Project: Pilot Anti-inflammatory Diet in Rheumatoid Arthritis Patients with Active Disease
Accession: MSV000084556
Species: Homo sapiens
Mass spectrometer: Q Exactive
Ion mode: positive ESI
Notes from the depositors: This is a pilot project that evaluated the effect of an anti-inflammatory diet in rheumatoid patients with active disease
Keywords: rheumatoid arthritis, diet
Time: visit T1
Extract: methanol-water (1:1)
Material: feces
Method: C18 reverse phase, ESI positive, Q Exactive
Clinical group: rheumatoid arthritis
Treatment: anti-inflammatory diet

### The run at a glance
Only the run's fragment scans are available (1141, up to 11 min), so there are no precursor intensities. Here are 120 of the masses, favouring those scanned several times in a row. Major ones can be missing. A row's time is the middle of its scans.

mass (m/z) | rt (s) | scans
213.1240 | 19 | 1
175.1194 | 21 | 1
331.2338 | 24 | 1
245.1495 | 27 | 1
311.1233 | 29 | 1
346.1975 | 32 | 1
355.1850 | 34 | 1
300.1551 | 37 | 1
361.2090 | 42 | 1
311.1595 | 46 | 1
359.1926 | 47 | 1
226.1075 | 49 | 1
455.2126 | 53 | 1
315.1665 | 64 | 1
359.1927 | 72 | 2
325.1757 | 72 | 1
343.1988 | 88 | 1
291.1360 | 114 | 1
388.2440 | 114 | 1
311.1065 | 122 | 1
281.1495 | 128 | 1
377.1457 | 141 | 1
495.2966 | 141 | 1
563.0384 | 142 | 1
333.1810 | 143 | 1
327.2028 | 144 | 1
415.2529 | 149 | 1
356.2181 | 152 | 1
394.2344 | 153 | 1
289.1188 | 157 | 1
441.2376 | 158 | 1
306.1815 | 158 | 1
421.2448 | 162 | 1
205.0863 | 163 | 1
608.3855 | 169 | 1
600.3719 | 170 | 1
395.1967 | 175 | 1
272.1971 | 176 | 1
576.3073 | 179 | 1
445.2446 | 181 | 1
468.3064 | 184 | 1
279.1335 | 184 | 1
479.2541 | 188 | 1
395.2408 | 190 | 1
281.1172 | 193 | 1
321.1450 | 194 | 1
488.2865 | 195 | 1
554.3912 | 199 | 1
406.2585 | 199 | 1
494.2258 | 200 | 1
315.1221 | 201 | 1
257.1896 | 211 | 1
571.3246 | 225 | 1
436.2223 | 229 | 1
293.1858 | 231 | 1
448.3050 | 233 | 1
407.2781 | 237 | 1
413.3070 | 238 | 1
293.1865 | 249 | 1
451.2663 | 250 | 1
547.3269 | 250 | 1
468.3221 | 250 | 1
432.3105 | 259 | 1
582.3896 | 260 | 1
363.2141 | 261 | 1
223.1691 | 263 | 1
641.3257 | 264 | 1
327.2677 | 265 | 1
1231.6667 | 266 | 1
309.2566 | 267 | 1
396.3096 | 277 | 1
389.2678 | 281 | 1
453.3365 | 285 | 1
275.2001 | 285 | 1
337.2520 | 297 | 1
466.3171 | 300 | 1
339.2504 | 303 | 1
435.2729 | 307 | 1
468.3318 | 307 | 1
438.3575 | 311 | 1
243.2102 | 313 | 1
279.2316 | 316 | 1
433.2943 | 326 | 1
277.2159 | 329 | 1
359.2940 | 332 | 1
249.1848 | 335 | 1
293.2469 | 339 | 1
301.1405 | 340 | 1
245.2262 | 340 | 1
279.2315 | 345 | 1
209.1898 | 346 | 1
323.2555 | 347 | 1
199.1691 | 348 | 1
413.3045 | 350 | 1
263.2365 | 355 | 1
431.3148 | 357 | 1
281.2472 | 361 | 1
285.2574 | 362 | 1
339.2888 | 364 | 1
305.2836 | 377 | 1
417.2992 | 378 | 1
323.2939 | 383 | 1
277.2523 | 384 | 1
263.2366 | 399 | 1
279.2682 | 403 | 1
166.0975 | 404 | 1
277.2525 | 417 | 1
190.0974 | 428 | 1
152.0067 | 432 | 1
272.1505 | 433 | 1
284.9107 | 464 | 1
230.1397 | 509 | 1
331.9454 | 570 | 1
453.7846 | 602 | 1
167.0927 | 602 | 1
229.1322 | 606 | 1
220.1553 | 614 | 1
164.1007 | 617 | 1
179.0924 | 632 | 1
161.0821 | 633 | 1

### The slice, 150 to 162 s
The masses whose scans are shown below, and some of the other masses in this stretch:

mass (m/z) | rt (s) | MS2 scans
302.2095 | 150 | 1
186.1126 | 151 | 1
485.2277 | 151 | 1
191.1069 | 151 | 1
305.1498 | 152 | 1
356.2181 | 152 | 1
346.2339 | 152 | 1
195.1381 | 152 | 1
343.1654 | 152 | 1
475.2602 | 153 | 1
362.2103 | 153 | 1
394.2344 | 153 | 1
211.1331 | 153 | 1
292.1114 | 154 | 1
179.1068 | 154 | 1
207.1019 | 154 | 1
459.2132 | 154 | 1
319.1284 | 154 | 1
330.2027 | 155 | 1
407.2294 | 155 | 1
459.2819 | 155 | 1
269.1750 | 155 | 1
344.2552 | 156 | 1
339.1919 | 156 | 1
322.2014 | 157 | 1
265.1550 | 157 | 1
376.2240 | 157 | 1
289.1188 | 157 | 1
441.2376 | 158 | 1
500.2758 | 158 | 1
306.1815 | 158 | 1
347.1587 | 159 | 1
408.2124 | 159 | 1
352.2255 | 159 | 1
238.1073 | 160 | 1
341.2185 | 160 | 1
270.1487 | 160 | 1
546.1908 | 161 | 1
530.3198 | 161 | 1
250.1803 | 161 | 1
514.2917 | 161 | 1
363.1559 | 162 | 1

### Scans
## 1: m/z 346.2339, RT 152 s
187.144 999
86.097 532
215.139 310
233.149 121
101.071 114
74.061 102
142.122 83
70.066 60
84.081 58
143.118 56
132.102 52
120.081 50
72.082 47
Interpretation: Likely formula C16H31N3O5 ([M+H]+, ion C16H32N3O5+). Likely class: Polypeptides.
Fragment ions:
  233.149 = C10H21N2O4+
  215.139 = C10H19N2O3+
  187.144 = C9H19N2O2+
  143.118 = C7H15N2O+
  142.122 = C8H16NO+
  132.102 = C6H14NO2+
  120.081 = C8H10N+
  101.071 = C4H9N2O+
  86.097 = C5H12N+
  84.081 = C5H10N+
  74.061 = C3H8NO+
  72.082 = C4H10N+
  70.066 = C4H8N+
Structure candidates for C16H31N3O5 [M+H]+, most likely first:
  Thr-Ile-Ile, CCC(C)C(NC(=O)C(NC(=O)C(N)C(C)O)C(C)CC)C(=O)O: 0.13
  Thr-Ile-Leu, CCC(C)C(NC(=O)C(N)C(C)O)C(=O)NC(CC(C)C)C(=O)O: 0.07
  Thr-Leu-Ile, CCC(C)C(NC(=O)C(CC(C)C)NC(=O)C(N)C(C)O)C(=O)O: 0.05
  other: 0.75

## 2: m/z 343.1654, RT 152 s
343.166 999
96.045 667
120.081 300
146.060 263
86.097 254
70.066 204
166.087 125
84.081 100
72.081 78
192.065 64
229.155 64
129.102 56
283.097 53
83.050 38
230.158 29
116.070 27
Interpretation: Likely formula C19H22N2O4 ([M+H]+, ion C19H23N2O4+). Likely class: Carboxylic acids and derivatives. A better scan would help confirm this.
Fragment ions:
  343.166 = precursor
  283.097 = C17H15O4+ (C2H8N2 lost)
  192.065 = C10H10NO3+
  166.087 = C9H12NO2+
  146.060 = C9H8NO+
  129.102 = C6H13N2O+
  120.081 = C8H10N+
  116.070 = C5H10NO2+
  96.045 = C5H6NO+
  86.097 = C5H12N+
  84.081 = C5H10N+
  83.050 = C5H7O+
  72.081 = C4H10N+
  70.066 = C4H8N+

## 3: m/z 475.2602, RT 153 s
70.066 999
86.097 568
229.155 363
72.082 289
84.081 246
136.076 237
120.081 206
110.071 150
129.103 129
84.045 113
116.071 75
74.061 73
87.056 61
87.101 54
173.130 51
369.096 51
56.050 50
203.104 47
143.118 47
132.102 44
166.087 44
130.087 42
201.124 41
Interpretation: Fragments with one fitting formula: 129.103 C6H13N2O+, 120.081 C8H10N+, 116.071 C5H10NO2+, 110.071 C5H8N3+, 87.056 C3H7N2O+, 86.097 C5H12N+, 84.081 C5H10N+, 84.045 C4H6NO+, 72.082 C4H10N+, 70.066 C4H8N+. Commonly read as 120.081 (phenylalanine immonium), 86.097 (leucine or isoleucine immonium), 84.081 (lysine or pipecolate immonium), though other structures fit.

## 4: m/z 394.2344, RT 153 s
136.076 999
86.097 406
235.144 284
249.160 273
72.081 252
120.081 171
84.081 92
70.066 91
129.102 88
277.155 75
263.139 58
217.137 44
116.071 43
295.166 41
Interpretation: Likely formula C20H31N3O5 ([M+H]+, ion C20H32N3O5+).
Fragment ions:
  295.166 = C15H23N2O4+ (C5H9NO lost)
  277.155 = C15H21N2O3+
  263.139 = C14H19N2O3+
  249.160 = C14H21N2O2+
  235.144 = C13H19N2O2+
  136.076 = C8H10NO+
  129.102 = C6H13N2O+
  120.081 = C8H10N+
  116.071 = C5H10NO2+
  86.097 = C5H12N+
  84.081 = C5H10N+
  72.081 = C4H10N+
  70.066 = C4H8N+
Structure candidates for C20H31N3O5 [M+H]+, most likely first:
  Tyr-Val-Leu, CC(C)CC(NC(=O)C(NC(=O)C(N)Cc1ccc(O)cc1)C(C)C)C(=O)O: 0.07
  Val-Tyr-Ile, CCC(C)C(NC(=O)C(Cc1ccc(O)cc1)NC(=O)C(N)C(C)C)C(=O)O: 0.03
  other: 0.90

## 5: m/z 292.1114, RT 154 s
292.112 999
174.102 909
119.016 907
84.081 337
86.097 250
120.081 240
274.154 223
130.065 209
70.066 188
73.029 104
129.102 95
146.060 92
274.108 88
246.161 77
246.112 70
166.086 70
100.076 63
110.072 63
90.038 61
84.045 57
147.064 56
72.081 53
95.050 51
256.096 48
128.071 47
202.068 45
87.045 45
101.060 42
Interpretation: Likely formula C14H17N3O2S ([M+H]+, ion C14H18N3O2S+).
Fragment ions:
  292.112 = precursor
  202.068 = C12H12NS+ (C2H6N2O2 lost)
  174.102 = C10H12N3+
  166.086 = C9H12NO2+
  146.060 = C9H8NO+
  130.065 = C9H8N+
  129.102 = C6H13N2O+
  128.071 = C6H10NO2+
  120.081 = C8H10N+
  119.016 = C4H7O2S+
  110.072 = C5H8N3+
  101.060 = C5H9O2+
  100.076 = C5H10NO+
  95.050 = C6H7O+
  90.038 = C3H8NS+
  87.045 = C4H7O2+
  86.097 = C5H12N+
  84.081 = C5H10N+
  84.045 = C4H6NO+
  73.029 = C3H5O2+
  72.081 = C4H10N+
  70.066 = C4H8N+
Structure candidates for C14H17N3O2S [M+H]+, most likely first:
  Fasudil, O=S(=O)(c1cccc2cnccc12)N1CCCNCC1: 0.21
  other: 0.79

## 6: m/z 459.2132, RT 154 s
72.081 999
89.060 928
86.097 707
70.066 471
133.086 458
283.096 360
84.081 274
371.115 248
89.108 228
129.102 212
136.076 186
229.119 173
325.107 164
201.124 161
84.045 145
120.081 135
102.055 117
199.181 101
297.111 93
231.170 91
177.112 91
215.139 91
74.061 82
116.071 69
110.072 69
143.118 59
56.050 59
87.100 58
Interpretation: Tentative formulas, best first: C24H31N2O7+, score 0.15. Fragments with one fitting formula: 143.118 C7H15N2O+, 133.086 C6H13O3+, 129.102 C6H13N2O+, 120.081 C8H10N+, 116.071 C5H10NO2+, 110.072 C5H8N3+, 102.055 C4H8NO2+, 89.108 C4H13N2+, 89.060 C4H9O2+, 86.097 C5H12N+, 84.081 C5H10N+, 84.045 C4H6NO+, 74.061 C3H8NO+, 72.081 C4H10N+, 70.066 C4H8N+, 56.050 C3H6N+. Commonly read as 133.086 (polyethylene glycol unit), 89.060 (polyethylene glycol unit), 86.097 (leucine or isoleucine immonium), though other structures fit.

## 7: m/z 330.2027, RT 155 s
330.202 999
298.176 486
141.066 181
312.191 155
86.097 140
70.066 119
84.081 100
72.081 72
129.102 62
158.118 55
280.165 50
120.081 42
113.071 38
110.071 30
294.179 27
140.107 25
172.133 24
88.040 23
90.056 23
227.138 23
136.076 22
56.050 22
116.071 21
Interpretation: Fragments with one fitting formula: 158.118 C8H16NO2+, 141.066 C6H9N2O2+, 140.107 C8H14NO+, 129.102 C6H13N2O+, 120.081 C8H10N+, 113.071 C5H9N2O+, 110.071 C5H8N3+, 86.097 C5H12N+, 84.081 C5H10N+, 72.081 C4H10N+, 70.066 C4H8N+. Commonly read as 86.097 (leucine or isoleucine immonium), 84.081 (lysine or pipecolate immonium), 70.066 (proline immonium), though other structures fit.

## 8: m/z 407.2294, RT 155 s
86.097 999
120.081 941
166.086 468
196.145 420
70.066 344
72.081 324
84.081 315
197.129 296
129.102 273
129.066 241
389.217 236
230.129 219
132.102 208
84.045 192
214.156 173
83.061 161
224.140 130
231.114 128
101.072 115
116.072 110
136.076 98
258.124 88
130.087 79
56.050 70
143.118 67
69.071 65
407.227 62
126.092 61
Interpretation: Tentatively Gln-Leu-Phe, CC(C)CC(NC(=O)C(N)CCC(N)=O)C(=O)NC(Cc1ccccc1)C(=O)O or a related isomer (C20H30N4O5, [M+H]+). Likely class: Polypeptides.
Fragment ions:
  407.227 = precursor
  389.217 = C20H29N4O4+ (H2O lost)
  258.124 = C14H16N3O2+
  231.114 = C13H15N2O2+
  230.129 = C13H16N3O+
  224.140 = C11H18N3O2+
  214.156 = C10H20N3O2+
  197.129 = C10H17N2O2+
  196.145 = C10H18N3O+
  166.086 = C9H12NO2+
  143.118 = C7H15N2O+
  136.076 = C8H10NO+
  132.102 = C6H14NO2+
  130.087 = C6H12NO2+
  129.102 = C6H13N2O+
  129.066 = C5H9N2O2+
  126.092 = C7H12NO+
  120.081 = C8H10N+
  116.072 = C5H10NO2+
  101.072 = C4H9N2O+
  86.097 = C5H12N+
  84.081 = C5H10N+
  84.045 = C4H6NO+
  83.061 = C4H7N2+
  72.081 = C4H10N+
  70.066 = C4H8N+
  69.071 = C5H9+
  56.050 = C3H6N+
Structure candidates for C20H30N4O5 [M+H]+, most likely first:
  Gln-Leu-Phe, CC(C)CC(NC(=O)C(N)CCC(N)=O)C(=O)NC(Cc1ccccc1)C(=O)O: 0.22
  Gln-Ile-Phe, CCC(C)C(NC(=O)C(N)CCC(N)=O)C(=O)NC(Cc1ccccc1)C(=O)O: 0.07
  other: 0.71

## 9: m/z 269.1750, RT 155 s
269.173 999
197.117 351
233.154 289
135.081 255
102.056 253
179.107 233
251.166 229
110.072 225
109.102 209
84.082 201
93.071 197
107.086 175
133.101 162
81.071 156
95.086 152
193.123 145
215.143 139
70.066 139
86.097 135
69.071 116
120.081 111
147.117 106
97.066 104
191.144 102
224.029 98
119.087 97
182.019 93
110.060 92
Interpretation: Neutral losses: H2O to 251.166, 2 H2O to 233.154, 3 H2O to 215.143. Fragments with one fitting formula: 147.117 C11H15+, 135.081 C9H11O+, 133.101 C10H13+, 120.081 C8H10N+, 109.102 C8H13+, 107.086 C8H11+, 97.066 C6H9O+, 95.086 C7H11+, 93.071 C7H9+, 86.097 C5H12N+, 81.071 C6H9+, 70.066 C4H8N+. Commonly read as 120.081 (phenylalanine immonium), 86.097 (leucine or isoleucine immonium), 70.066 (proline immonium), though other structures fit.

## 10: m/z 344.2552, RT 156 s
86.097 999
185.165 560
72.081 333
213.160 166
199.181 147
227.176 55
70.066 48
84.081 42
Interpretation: Tentatively Val-Leu-Ile, CCC(C)C(NC(=O)C(CC(C)C)NC(=O)C(N)C(C)C)C(=O)O or a related isomer (C17H33N3O4, [M+H]+). Likely class: Polypeptides.
Fragment ions:
  227.176 = C12H23N2O2+
  213.160 = C11H21N2O2+
  199.181 = C11H23N2O+
  185.165 = C10H21N2O+
  86.097 = C5H12N+
  84.081 = C5H10N+
  72.081 = C4H10N+
  70.066 = C4H8N+

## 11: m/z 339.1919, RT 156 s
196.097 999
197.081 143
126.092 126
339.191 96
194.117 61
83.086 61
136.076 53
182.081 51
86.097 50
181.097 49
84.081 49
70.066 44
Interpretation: Best ion formula, uncertain: C17H27N2O5+. A better scan would help confirm this.
Fragment ions:
  339.191 = precursor
  197.081 = C10H13O4+
  196.097 = C10H14NO3+
  194.117 = C11H16NO2+
  182.081 = C9H12NO3+
  181.097 = C9H13N2O2+
  136.076 = C8H10NO+
  126.092 = C7H12NO+
  86.097 = C5H12N+
  84.081 = C5H10N+
  83.086 = C6H11+
  70.066 = C4H8N+

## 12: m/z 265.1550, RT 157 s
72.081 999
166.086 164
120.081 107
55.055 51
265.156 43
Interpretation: [M+H]+ of C14H20N2O3; probably Valylphenylalanine, CC(C)C(N)C(=O)NC(Cc1ccccc1)C(=O)O or a near isomer. Likely class: Carboxylic acids and derivatives.
Fragment ions:
  265.156 = precursor
  166.086 = C9H12NO2+ (C5H9NO lost)
  120.081 = C8H10N+
  72.081 = C4H10N+
  55.055 = C4H7+
Structure candidates for C14H20N2O3 [M+H]+, most likely first:
  Valylphenylalanine, CC(C)C(N)C(=O)NC(Cc1ccccc1)C(=O)O: 0.38
  other: 0.62

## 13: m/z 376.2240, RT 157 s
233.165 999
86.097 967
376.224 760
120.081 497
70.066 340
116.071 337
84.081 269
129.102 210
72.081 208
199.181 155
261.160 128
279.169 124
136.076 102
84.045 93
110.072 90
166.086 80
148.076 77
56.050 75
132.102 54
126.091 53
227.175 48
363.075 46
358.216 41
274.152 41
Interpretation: Likely formula C20H29N3O4 ([M+H]+, ion C20H30N3O4+).
Fragment ions:
  376.224 = precursor
  261.160 = C15H21N2O2+
  233.165 = C14H21N2O+
  227.175 = C12H23N2O2+
  199.181 = C11H23N2O+
  166.086 = C9H12NO2+
  148.076 = C9H10NO+
  136.076 = C8H10NO+
  132.102 = C6H14NO2+
  129.102 = C6H13N2O+
  126.091 = C7H12NO+
  120.081 = C8H10N+
  116.071 = C5H10NO2+
  110.072 = C5H8N3+
  86.097 = C5H12N+
  84.081 = C5H10N+
  84.045 = C4H6NO+
  72.081 = C4H10N+
  70.066 = C4H8N+
  56.050 = C3H6N+
Structure candidates for C20H29N3O4 [M+H]+, most likely first:
  Phe-Ile-Pro, CCC(C)C(NC(=O)C(N)Cc1ccccc1)C(=O)N1CCCC1C(=O)O: 0.05
  Leu-Phe-Pro, CC(C)CC(N)C(=O)NC(Cc1ccccc1)C(=O)N1CCCC1C(=O)O: 0.04
  Phe-Leu-Pro, CC(C)CC(NC(=O)C(N)Cc1ccccc1)C(=O)N1CCCC1C(=O)O: 0.04
  Ile-Phe-Pro, CCC(C)C(N)C(=O)NC(Cc1ccccc1)C(=O)N1CCCC1C(=O)O: 0.04
  other: 0.83

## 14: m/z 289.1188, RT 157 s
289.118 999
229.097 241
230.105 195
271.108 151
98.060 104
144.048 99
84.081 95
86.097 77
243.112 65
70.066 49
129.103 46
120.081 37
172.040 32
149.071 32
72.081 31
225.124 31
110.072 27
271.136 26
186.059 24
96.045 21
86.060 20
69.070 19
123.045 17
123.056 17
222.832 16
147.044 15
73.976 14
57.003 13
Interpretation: Tentative formulas, best first: C15H17N2O4+, score 0.82. The first would be C15H16N2O4 as [M+H]+. Assuming C15H17N2O4+: fragments: 271.108 C15H15N2O3+, 243.112 C14H15N2O2+, 229.097 C13H13N2O2+, 172.040 C10H6NO2+, 149.071 C8H9N2O+, 147.044 C9H7O2+, 123.056 C6H7N2O+, 123.045 C7H7O2+, 120.081 C8H10N+, 98.060 C5H8NO+, 96.045 C5H6NO+, 86.097 C5H12N+, 86.060 C4H8NO+, 84.081 C5H10N+, 72.081 C4H10N+, 70.066 C4H8N+, 69.070 C5H9+.

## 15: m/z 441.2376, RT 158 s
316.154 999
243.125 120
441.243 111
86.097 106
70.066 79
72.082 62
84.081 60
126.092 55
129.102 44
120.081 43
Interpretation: Best ion formula, uncertain: C25H33N2O5+. This ion alone may not settle the call.
Fragment ions:
  441.243 = precursor
  316.154 = C18H22NO4+
  243.125 = C15H17NO2+•
  129.102 = C6H13N2O+
  126.092 = C7H12NO+
  120.081 = C8H10N+
  86.097 = C5H12N+
  84.081 = C5H10N+
  72.082 = C4H10N+
  70.066 = C4H8N+

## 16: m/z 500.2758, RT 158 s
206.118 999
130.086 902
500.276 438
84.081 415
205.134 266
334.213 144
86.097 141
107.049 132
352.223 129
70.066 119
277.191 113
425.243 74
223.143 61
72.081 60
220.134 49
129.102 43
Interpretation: Likely formula C27H37N3O6 ([M+H]+, ion C27H38N3O6+).
Fragment ions:
  500.276 = precursor
  425.243 = C25H33N2O4+ (C2H5NO2 lost)
  352.223 = C18H30N3O4+
  334.213 = C18H28N3O3+
  277.191 = C16H25N2O2+
  220.134 = C13H18NO2+
  206.118 = C12H16NO2+
  205.134 = C12H17N2O+
  130.086 = C6H12NO2+
  129.102 = C6H13N2O+
  107.049 = C7H7O+
  86.097 = C5H12N+
  84.081 = C5H10N+
  72.081 = C4H10N+
  70.066 = C4H8N+
Structure candidates for C27H37N3O6 [M+H]+, most likely first:
  O=C(CO)NCCCCN(CCCNC(=O)CCc1ccc(O)cc1)C(=O)CCc1ccc(O)cc1 (in silico): 0.15
  other: 0.85

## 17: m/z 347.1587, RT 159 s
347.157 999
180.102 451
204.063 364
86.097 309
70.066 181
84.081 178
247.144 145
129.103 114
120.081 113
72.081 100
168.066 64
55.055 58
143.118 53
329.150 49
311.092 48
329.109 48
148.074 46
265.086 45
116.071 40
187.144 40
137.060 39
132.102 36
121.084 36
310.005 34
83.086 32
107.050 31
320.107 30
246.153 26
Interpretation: Neutral losses: H2O to 329.150. Fragments with one fitting formula: 168.066 C8H10NO3+, 143.118 C7H15N2O+, 129.103 C6H13N2O+, 120.081 C8H10N+, 116.071 C5H10NO2+, 107.050 C7H7O+, 86.097 C5H12N+, 84.081 C5H10N+, 83.086 C6H11+, 72.081 C4H10N+, 70.066 C4H8N+, 55.055 C4H7+. Commonly read as 120.081 (phenylalanine immonium), 86.097 (leucine or isoleucine immonium), 84.081 (lysine or pipecolate immonium), though other structures fit.

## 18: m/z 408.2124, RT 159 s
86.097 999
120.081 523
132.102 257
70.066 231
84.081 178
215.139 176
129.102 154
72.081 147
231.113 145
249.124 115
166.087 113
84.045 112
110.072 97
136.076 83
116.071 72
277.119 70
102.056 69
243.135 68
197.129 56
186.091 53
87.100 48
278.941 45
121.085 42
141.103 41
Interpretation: Likely formula C20H29N3O6 ([M+H]+, ion C20H30N3O6+). Likely class: Polypeptides.
Fragment ions:
  277.119 = C14H17N2O4+
  249.124 = C13H17N2O3+
  243.135 = C11H19N2O4+
  231.113 = C13H15N2O2+
  215.139 = C10H19N2O3+
  197.129 = C10H17N2O2+
  186.091 = C12H12NO+
  166.087 = C9H12NO2+
  141.103 = C7H13N2O+
  136.076 = C8H10NO+
  132.102 = C6H14NO2+
  129.102 = C6H13N2O+
  120.081 = C8H10N+
  116.071 = C5H10NO2+
  110.072 = C5H8N3+
  102.056 = C4H8NO2+
  86.097 = C5H12N+
  84.081 = C5H10N+
  84.045 = C4H6NO+
  72.081 = C4H10N+
  70.066 = C4H8N+
Structure candidates for C20H29N3O6 [M+H]+, most likely first:
  Glu-Phe-Ile, CCC(C)C(NC(=O)C(Cc1ccccc1)NC(=O)C(N)CCC(=O)O)C(=O)O: 0.10
  Glu-Ile-Phe, CCC(C)C(NC(=O)C(N)CCC(=O)O)C(=O)NC(Cc1ccccc1)C(=O)O: 0.07
  other: 0.83

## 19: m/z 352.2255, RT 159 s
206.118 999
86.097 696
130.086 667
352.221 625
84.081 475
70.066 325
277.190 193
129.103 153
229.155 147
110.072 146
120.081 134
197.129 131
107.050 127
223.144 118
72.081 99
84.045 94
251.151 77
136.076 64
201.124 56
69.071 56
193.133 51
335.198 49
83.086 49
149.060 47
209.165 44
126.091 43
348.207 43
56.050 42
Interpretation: Tentative formulas, best first: C23H30NO2+, score 0.25. Fragments with one fitting formula: 136.076 C8H10NO+, 130.086 C6H12NO2+, 129.103 C6H13N2O+, 120.081 C8H10N+, 107.050 C7H7O+, 86.097 C5H12N+, 84.081 C5H10N+, 84.045 C4H6NO+, 72.081 C4H10N+, 70.066 C4H8N+, 69.071 C5H9+. Commonly read as 86.097 (leucine or isoleucine immonium), 84.081 (lysine or pipecolate immonium), 70.066 (proline immonium), though other structures fit.

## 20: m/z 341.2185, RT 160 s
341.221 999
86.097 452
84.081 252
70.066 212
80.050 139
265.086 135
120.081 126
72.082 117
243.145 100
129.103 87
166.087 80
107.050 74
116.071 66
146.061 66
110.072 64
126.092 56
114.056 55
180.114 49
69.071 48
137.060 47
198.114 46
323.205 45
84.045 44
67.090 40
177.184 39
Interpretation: Tentative formulas, best first: C16H29N4O4+, score 0.26. Fragments with one fitting formula: 166.087 C9H12NO2+, 137.060 C8H9O2+, 129.103 C6H13N2O+, 126.092 C7H12NO+, 120.081 C8H10N+, 116.071 C5H10NO2+, 114.056 C5H8NO2+, 107.050 C7H7O+, 86.097 C5H12N+, 84.081 C5H10N+, 84.045 C4H6NO+, 70.066 C4H8N+, 69.071 C5H9+. Commonly read as 120.081 (phenylalanine immonium), 86.097 (leucine or isoleucine immonium), 84.081 (lysine or pipecolate immonium), though other structures fit.

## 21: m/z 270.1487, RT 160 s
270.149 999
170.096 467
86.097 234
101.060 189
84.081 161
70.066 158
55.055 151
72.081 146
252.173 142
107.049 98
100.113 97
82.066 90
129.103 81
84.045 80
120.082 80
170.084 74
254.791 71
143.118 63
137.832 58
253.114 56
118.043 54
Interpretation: Best ion formula, uncertain: C17H20NO2+.
Fragment ions:
  270.149 = precursor
  170.096 = C12H12N+
  120.082 = C8H10N+
  107.049 = C7H7O+
  101.060 = C5H9O2+
  100.113 = C6H14N+
  86.097 = C5H12N+
  84.081 = C5H10N+
  84.045 = C4H6NO+
  82.066 = C5H8N+
  72.081 = C4H10N+
  70.066 = C4H8N+
  55.055 = C4H7+

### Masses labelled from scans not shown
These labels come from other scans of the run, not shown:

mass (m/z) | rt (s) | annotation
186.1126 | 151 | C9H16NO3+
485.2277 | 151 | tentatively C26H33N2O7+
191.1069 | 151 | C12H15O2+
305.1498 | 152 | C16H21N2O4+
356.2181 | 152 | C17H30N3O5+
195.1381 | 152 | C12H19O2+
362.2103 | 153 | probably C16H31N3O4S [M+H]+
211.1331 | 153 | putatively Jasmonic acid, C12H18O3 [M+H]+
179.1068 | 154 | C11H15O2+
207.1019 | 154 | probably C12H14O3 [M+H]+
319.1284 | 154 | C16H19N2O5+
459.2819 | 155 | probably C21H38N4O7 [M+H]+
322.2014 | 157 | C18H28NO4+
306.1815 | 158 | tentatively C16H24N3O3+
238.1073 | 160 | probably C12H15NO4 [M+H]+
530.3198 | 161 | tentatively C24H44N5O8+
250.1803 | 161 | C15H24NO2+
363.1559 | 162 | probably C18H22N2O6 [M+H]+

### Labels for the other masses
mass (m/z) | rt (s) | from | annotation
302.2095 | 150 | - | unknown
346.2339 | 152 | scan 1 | probably C16H31N3O5 [M+H]+
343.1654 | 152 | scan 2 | probably C19H22N2O4 [M+H]+
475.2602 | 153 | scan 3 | unknown
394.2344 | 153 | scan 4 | probably C20H31N3O5 [M+H]+
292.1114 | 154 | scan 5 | probably C14H17N3O2S [M+H]+
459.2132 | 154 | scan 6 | unknown
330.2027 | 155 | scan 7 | unknown
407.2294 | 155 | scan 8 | tentatively Gln-Leu-Phe or an isomer, C20H30N4O5 [M+H]+
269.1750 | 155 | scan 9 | unknown
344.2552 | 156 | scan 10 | tentatively Val-Leu-Ile or an isomer, C17H33N3O4 [M+H]+
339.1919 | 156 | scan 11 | tentatively C17H27N2O5+
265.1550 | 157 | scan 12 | likely Valylphenylalanine or an isomer, C14H20N2O3 [M+H]+
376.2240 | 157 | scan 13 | probably C20H29N3O4 [M+H]+
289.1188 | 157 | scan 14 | unknown
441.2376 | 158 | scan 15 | tentatively C25H33N2O5+
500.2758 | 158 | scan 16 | probably C27H37N3O6 [M+H]+
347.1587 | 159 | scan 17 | unknown
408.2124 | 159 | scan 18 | probably C20H29N3O6 [M+H]+
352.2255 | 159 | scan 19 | unknown
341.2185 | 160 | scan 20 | unknown
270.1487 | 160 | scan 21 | tentatively C17H20NO2+
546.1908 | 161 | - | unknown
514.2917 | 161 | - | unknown